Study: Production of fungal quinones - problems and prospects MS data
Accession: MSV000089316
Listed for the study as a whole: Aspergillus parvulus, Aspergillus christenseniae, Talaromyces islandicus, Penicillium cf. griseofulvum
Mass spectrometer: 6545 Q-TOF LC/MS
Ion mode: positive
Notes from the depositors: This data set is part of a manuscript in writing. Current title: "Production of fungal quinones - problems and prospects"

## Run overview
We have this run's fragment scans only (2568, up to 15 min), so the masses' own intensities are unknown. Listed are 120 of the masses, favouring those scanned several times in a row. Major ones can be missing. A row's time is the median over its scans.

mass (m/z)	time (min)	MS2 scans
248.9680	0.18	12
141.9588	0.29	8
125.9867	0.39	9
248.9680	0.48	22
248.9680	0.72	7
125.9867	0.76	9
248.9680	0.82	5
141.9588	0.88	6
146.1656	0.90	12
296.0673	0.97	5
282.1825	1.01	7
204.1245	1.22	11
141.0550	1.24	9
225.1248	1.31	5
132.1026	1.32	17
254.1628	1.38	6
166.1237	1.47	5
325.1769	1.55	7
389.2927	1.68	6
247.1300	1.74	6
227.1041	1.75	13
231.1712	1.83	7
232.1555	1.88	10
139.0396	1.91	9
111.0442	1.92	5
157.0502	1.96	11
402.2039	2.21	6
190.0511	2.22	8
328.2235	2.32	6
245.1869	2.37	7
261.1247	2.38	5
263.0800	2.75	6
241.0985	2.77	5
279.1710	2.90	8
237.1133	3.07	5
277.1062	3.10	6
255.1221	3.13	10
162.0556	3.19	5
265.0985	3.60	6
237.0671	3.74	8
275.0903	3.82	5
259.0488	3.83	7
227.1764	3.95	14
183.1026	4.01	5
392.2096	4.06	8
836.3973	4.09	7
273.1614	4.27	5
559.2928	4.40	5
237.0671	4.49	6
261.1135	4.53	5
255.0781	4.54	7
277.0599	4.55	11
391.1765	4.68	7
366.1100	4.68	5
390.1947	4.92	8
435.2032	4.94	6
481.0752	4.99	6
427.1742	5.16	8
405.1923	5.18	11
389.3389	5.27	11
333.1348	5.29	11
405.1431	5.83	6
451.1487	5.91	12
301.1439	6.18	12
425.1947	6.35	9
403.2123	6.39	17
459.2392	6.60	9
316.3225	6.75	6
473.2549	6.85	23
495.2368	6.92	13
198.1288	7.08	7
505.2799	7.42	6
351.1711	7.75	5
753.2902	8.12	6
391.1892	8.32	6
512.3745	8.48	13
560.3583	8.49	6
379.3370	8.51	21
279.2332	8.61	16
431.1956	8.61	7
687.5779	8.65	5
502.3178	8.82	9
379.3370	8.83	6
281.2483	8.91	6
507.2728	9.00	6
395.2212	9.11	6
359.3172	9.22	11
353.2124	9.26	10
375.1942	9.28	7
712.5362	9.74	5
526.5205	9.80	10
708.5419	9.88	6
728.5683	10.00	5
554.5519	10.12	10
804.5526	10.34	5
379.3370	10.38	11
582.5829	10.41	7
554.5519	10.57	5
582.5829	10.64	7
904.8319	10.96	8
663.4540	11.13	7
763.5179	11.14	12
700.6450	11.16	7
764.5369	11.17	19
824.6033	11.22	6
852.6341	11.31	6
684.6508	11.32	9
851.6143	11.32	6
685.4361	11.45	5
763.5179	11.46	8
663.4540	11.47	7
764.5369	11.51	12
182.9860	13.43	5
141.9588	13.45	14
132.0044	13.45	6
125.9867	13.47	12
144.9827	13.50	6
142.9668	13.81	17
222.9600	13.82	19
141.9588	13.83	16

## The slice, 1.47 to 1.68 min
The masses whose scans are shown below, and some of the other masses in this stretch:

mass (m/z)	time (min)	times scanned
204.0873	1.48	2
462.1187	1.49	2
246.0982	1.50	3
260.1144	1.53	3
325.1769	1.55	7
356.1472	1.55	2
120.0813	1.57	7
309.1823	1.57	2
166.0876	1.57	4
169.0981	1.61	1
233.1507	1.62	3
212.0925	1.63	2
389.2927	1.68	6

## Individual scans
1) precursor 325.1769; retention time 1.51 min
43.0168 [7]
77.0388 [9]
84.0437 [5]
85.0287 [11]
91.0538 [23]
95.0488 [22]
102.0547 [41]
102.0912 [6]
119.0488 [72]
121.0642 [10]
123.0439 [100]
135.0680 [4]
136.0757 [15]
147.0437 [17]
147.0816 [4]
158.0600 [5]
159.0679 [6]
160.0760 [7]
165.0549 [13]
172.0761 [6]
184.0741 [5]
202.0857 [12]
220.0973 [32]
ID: Ion formula C16H25N2O5+; adduct and structure open. (p = 0.91).
Candidates for C16H25N2O5 [M]+, with the chance of each:
C[N+](C)(C)CC(O)CC(=O)NC(Cc1ccc(O)cc1)C(=O)O (in silico) (0.22)
none of these (0.78)
Peak formulas, by exact mass:
220.0973 C12H14NO3+
172.0761 C11H10NO+
165.0549 C9H9O3+
160.0760 C10H10NO+
158.0600 C10H8NO+
147.0437 C9H7O2+
136.0757 C8H10NO+
123.0439 C7H7O2+
121.0642 C8H9O+
119.0488 C8H7O+
102.0912 C5H12NO+
102.0547 C4H8NO2+
95.0488 C6H7O+
91.0538 C7H7+
85.0287 C4H5O2+
84.0437 C4H6NO+
77.0388 C6H5+
43.0168 C2H3O+

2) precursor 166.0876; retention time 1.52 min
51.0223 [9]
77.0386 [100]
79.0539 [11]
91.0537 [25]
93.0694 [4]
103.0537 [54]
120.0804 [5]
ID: Phenylalanine, C9H11NO2, [M+H]+, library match (level 2). SMILES NC(Cc1ccccc1)C(=O)O.
Peak formulas, by exact mass:
120.0804 C8H10N+ phenylalanine immonium
103.0537 C8H7+ loss of CH5NO2
93.0694 C7H9+ loss of C2H3NO2
91.0537 C7H7+ benzyl/tropylium
79.0539 C6H7+ loss of C3H5NO2
77.0386 C6H5+ phenyl
51.0223 C4H3+

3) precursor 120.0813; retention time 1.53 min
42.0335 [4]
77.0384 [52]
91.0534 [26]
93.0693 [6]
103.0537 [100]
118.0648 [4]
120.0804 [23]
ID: Ion formula C8H10N+; adduct and structure open. (p = 1.00).
Peak formulas, by exact mass:
120.0804 C8H10N+ (precursor)
103.0537 C8H7+ loss of NH3
93.0693 C7H9+ loss of HCN
91.0534 C7H7+ loss of CH3N
77.0384 C6H5+ loss of C2H5N

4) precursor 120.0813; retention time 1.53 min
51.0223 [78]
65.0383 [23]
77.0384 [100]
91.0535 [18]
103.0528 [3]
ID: Ion formula C8H10N+; adduct and structure open. (p = 1.00).
Peak formulas, by exact mass:
91.0535 C7H7+ loss of CH3N
77.0384 C6H5+ loss of C2H5N
65.0383 C5H5+ loss of C3H5N
51.0223 C4H3+ loss of C4H7N

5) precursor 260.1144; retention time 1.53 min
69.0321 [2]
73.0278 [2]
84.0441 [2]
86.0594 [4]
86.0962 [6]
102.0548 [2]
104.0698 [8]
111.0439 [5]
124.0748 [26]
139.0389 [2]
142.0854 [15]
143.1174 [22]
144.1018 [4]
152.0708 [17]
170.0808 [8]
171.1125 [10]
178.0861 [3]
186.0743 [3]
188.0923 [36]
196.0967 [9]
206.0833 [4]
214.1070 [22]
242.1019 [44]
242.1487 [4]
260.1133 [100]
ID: Ion formula probably C11H18NO6+. (p = 0.88).
Peak formulas, by exact mass:
260.1133 C11H18NO6+ (precursor)
242.1019 C11H16NO5+ loss of H2O
214.1070 C10H16NO4+ loss of CH2O2
196.0967 C10H14NO3+ loss of CH2O2 + H2O
188.0923 C8H14NO4+ loss of C3H4O2
186.0743 C8H12NO4+ loss of C3H6O2
178.0861 C10H12NO2+
170.0808 C8H12NO3+ loss of C3H6O3
152.0708 C8H10NO2+
144.1018 C7H14NO2+
142.0854 C7H12NO2+
139.0389 C7H7O3+
124.0748 C7H10NO+
111.0439 C6H7O2+
104.0698 C4H10NO2+
86.0962 C5H12N+
86.0594 C4H8NO+
84.0441 C4H6NO+
73.0278 C3H5O2+

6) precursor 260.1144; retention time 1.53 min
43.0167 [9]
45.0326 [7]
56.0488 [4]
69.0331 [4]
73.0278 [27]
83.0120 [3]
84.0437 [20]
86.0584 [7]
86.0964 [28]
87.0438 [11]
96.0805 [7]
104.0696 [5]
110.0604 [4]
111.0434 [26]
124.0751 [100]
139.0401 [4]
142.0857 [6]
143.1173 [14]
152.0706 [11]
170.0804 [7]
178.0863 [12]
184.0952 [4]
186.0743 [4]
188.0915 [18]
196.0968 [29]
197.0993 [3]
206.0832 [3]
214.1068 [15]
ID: Ion formula C11H18NO6+; adduct and structure open. (p = 0.92).
Peak formulas, by exact mass:
214.1068 C10H16NO4+ loss of CH2O2
196.0968 C10H14NO3+ loss of CH2O2 + H2O
188.0915 C8H14NO4+ loss of C3H4O2
186.0743 C8H12NO4+ loss of C3H6O2
184.0952 C9H14NO3+ loss of C2H4O3
178.0863 C10H12NO2+
170.0804 C8H12NO3+ loss of C3H6O3
152.0706 C8H10NO2+
142.0857 C7H12NO2+
124.0751 C7H10NO+
111.0434 C6H7O2+
110.0604 C6H8NO+
104.0696 C4H10NO2+
96.0805 C6H10N+
87.0438 C4H7O2+
86.0964 C5H12N+
84.0437 C4H6NO+
73.0278 C3H5O2+
69.0331 C4H5O+
56.0488 C3H6N+
45.0326 C2H5O+
43.0167 C2H3O+

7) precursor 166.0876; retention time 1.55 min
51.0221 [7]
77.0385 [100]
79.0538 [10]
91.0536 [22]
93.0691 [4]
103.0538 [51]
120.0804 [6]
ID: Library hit: Phenylalanine; C9H11NO2; [M+H]+; NC(Cc1ccccc1)C(=O)O. Stereochemistry is not determined.
Peak formulas, by exact mass:
120.0804 C8H10N+ phenylalanine immonium
103.0538 C8H7+ loss of CH5NO2
93.0691 C7H9+ loss of C2H3NO2
91.0536 C7H7+ benzyl/tropylium
79.0538 C6H7+ loss of C3H5NO2
77.0385 C6H5+ phenyl
51.0221 C4H3+

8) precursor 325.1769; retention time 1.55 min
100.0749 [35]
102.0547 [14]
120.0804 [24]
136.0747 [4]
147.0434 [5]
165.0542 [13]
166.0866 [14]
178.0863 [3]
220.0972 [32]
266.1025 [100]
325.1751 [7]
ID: C16H25N2O5+; most likely C16H25N2O5 as [M]+. No structure assigned. (p = 0.92).
Candidates for C16H25N2O5 [M]+, with the chance of each:
C[N+](C)(C)CC(O)CC(=O)NC(Cc1ccc(O)cc1)C(=O)O (in silico) (0.22)
none of these (0.78)
Peak formulas, by exact mass:
325.1751 C16H25N2O5+ (precursor)
266.1025 C13H16NO5+ loss of C3H9N
220.0972 C12H14NO3+
166.0866 C9H12NO2+
165.0542 C9H9O3+
147.0434 C9H7O2+
120.0804 C8H10N+
102.0547 C4H8NO2+
100.0749 C5H10NO+

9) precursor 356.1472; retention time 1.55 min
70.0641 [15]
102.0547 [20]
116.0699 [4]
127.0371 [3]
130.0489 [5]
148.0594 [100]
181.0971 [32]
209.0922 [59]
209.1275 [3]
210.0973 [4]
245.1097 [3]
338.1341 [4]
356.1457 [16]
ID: C15H22N3O7+; most likely C15H21N3O7 as [M+H]+. No structure assigned. (p = 0.90).
Candidates for C15H21N3O7 [M+H]+, with the chance of each:
O=C(O)CCC(NC(=O)C1CCCN1C(=O)C1CCC(=O)N1)C(=O)O (in silico) (0.12)
none of these (0.88)
Peak formulas, by exact mass:
356.1457 C15H22N3O7+ (precursor)
338.1341 C15H20N3O6+ loss of H2O
209.0922 C10H13N2O3+
181.0971 C9H13N2O2+
148.0594 C5H10NO4+
130.0489 C5H8NO3+
102.0547 C4H8NO2+
70.0641 C4H8N+

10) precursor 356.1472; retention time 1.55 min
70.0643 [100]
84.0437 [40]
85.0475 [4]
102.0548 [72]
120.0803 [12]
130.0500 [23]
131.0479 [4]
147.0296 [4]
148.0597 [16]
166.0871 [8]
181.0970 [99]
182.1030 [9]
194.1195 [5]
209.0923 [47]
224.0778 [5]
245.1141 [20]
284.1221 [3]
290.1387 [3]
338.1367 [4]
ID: C15H22N3O7+; most likely C15H21N3O7 as [M+H]+. No structure assigned. (p = 0.91). Likely class: Polypeptides.
Candidates, with the chance of each:
O=C(O)CCC(NC(=O)C1CCCN1C(=O)C1CCC(=O)N1)C(=O)O as [M+H]+ (in silico) (0.18)
Glu-Pro-Glu, NC(CCC(=O)O)C(=O)N1CCCC1C(=O)NC(CCC(=O)O)C(=O)O as [M+H-H2O]+ (0.04)
none of these (0.78)
Peak formulas, by exact mass:
245.1141 C10H17N2O5+
209.0923 C10H13N2O3+
181.0970 C9H13N2O2+
148.0597 C5H10NO4+
131.0479 C9H7O+
130.0500 C5H8NO3+
120.0803 C8H10N+
102.0548 C4H8NO2+
84.0437 C4H6NO+
70.0643 C4H8N+

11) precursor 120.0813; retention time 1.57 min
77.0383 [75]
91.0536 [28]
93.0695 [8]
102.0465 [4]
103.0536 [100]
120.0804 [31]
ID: Ion formula C8H10N+; adduct and structure open. (p = 1.00).
Peak formulas, by exact mass:
120.0804 C8H10N+ (precursor)
103.0536 C8H7+ loss of NH3
93.0695 C7H9+ loss of HCN
91.0536 C7H7+ loss of CH3N
77.0383 C6H5+ loss of C2H5N

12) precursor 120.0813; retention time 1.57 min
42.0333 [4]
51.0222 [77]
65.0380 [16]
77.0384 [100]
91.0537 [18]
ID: Ion formula C8H10N+; adduct and structure open. (p = 1.00).
Peak formulas, by exact mass:
91.0537 C7H7+ loss of CH3N
77.0384 C6H5+ loss of C2H5N
65.0380 C5H5+ loss of C3H5N
51.0222 C4H3+ loss of C4H7N

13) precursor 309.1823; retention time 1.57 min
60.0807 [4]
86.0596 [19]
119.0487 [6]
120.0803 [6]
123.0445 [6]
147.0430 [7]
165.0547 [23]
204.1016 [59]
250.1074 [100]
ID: C16H25N2O4+; most likely C16H25N2O4 as [M]+. No structure assigned. (p = 0.95).
Candidates for C16H25N2O4 [M]+, with the chance of each:
C[N+](C)(C)CCCC(=O)NC(Cc1ccc(O)cc1)C(=O)O (in silico) (0.23)
none of these (0.77)
Peak formulas, by exact mass:
250.1074 C13H16NO4+ loss of C3H9N
204.1016 C12H14NO2+
165.0547 C9H9O3+
147.0430 C9H7O2+
123.0445 C7H7O2+
120.0803 C8H10N+
119.0487 C8H7O+
86.0596 C4H8NO+
60.0807 C3H10N+

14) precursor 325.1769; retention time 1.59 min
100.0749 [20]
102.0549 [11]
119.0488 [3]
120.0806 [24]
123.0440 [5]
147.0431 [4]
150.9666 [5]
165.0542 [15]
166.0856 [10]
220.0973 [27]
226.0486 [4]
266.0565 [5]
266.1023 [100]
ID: C16H25N2O5+; most likely C16H25N2O5 as [M]+. No structure assigned. (p = 0.93).
Candidates for C16H25N2O5 [M]+, with the chance of each:
C[N+](C)(C)CC(O)CC(=O)NC(Cc1ccc(O)cc1)C(=O)O (in silico) (0.22)
none of these (0.78)
Peak formulas, by exact mass:
266.1023 C13H16NO5+ loss of C3H9N
220.0973 C12H14NO3+
166.0856 C9H12NO2+
165.0542 C9H9O3+
147.0431 C9H7O2+
123.0440 C7H7O2+
120.0806 C8H10N+
102.0549 C4H8NO2+
100.0749 C5H10NO+

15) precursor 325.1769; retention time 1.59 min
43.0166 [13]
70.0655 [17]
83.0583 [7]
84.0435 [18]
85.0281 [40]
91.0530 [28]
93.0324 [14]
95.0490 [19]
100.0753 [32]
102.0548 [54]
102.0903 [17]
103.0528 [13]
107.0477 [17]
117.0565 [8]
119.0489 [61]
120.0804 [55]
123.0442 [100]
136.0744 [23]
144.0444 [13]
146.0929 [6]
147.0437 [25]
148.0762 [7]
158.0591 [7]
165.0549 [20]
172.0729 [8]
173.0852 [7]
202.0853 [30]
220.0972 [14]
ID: Ion formula C16H25N2O5+; adduct and structure open. (p = 0.91).
Candidates for C16H25N2O5 [M]+, with the chance of each:
C[N+](C)(C)CC(O)CC(=O)NC(Cc1ccc(O)cc1)C(=O)O (in silico) (0.22)
none of these (0.78)
Peak formulas, by exact mass:
220.0972 C12H14NO3+
165.0549 C9H9O3+
158.0591 C10H8NO+
148.0762 C9H10NO+
147.0437 C9H7O2+
144.0444 C9H6NO+
136.0744 C8H10NO+
123.0442 C7H7O2+
120.0804 C8H10N+
119.0489 C8H7O+
107.0477 C7H7O+
103.0528 C8H7+
102.0903 C5H12NO+
102.0548 C4H8NO2+
100.0753 C5H10NO+
95.0490 C6H7O+
93.0324 C6H5O+
91.0530 C7H7+
85.0281 C4H5O2+
84.0435 C4H6NO+
70.0655 C4H8N+
43.0166 C2H3O+

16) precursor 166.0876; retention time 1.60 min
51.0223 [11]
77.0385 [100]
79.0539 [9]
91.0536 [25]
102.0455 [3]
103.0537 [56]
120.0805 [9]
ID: [M+H]+ of Phenylalanine (C9H11NO2); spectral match. NC(Cc1ccccc1)C(=O)O.
Peak formulas, by exact mass:
120.0805 C8H10N+ phenylalanine immonium
103.0537 C8H7+ loss of CH5NO2
91.0536 C7H7+ benzyl/tropylium
79.0539 C6H7+ loss of C3H5NO2
77.0385 C6H5+ phenyl
51.0223 C4H3+

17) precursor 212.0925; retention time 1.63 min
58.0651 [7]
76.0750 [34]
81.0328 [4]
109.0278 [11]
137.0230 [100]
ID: Ion formula C10H14NO4+; adduct and structure open. (p = 1.00).
Peak formulas, by exact mass:
137.0230 C7H5O3+ loss of C3H9NO
109.0278 C6H5O2+
81.0328 C5H5O+
76.0750 C3H10NO+
58.0651 C3H8N+

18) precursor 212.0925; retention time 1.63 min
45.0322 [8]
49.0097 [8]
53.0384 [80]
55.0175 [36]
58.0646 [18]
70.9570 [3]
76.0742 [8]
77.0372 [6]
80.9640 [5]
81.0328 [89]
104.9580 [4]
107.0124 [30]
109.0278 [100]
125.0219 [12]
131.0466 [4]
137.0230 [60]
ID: C10H14NO4+; most likely C10H13NO4 as [M+H]+. No structure assigned. (p = 0.99).
Candidates for C10H13NO4 [M+H]+, with the chance of each:
2,3-dihydroxy-N-(3-hydroxypropyl)benzamide, O=C(NCCCO)c1cccc(O)c1O (0.32)
2,5-dihydroxy-N-(2-hydroxypropyl)benzamide, CC(O)CNC(=O)c1cc(O)ccc1O (0.04)
2,5-dihydroxy-N-(3-hydroxypropyl)benzamide, O=C(NCCCO)c1cc(O)ccc1O (in silico) (0.04)
none of these (0.60)
Peak formulas, by exact mass:
137.0230 C7H5O3+ loss of C3H9NO
125.0219 C6H5O3+ loss of C4H9NO
109.0278 C6H5O2+
81.0328 C5H5O+
77.0372 C6H5+
76.0742 C3H10NO+
58.0646 C3H8N+
55.0175 C3H3O+
53.0384 C4H5+
45.0322 C2H5O+

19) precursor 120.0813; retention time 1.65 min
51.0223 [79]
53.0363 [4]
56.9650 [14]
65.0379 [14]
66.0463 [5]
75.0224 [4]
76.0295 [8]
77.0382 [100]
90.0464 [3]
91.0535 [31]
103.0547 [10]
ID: Ion formula C8H10N+; adduct and structure open. (p = 1.00).
Peak formulas, by exact mass:
103.0547 C8H7+ loss of NH3
91.0535 C7H7+ loss of CH3N
77.0382 C6H5+ loss of C2H5N
65.0379 C5H5+ loss of C3H5N
51.0223 C4H3+ loss of C4H7N

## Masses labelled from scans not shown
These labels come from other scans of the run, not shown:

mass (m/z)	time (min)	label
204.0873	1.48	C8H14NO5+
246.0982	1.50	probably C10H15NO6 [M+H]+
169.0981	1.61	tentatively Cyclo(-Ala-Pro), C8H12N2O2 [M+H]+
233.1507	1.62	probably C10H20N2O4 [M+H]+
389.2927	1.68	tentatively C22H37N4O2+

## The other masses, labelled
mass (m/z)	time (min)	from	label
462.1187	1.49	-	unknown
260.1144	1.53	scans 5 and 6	tentatively C11H18NO6+
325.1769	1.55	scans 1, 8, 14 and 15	probably C16H25N2O5 [M]+
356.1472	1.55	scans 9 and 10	probably C15H21N3O7 [M+H]+
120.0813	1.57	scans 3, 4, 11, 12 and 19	C8H10N+
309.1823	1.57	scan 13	probably C16H25N2O4 [M]+
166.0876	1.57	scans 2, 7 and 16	putatively Phenylalanine, C9H11NO2 [M+H]+
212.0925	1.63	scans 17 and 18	probably C10H13NO4 [M+H]+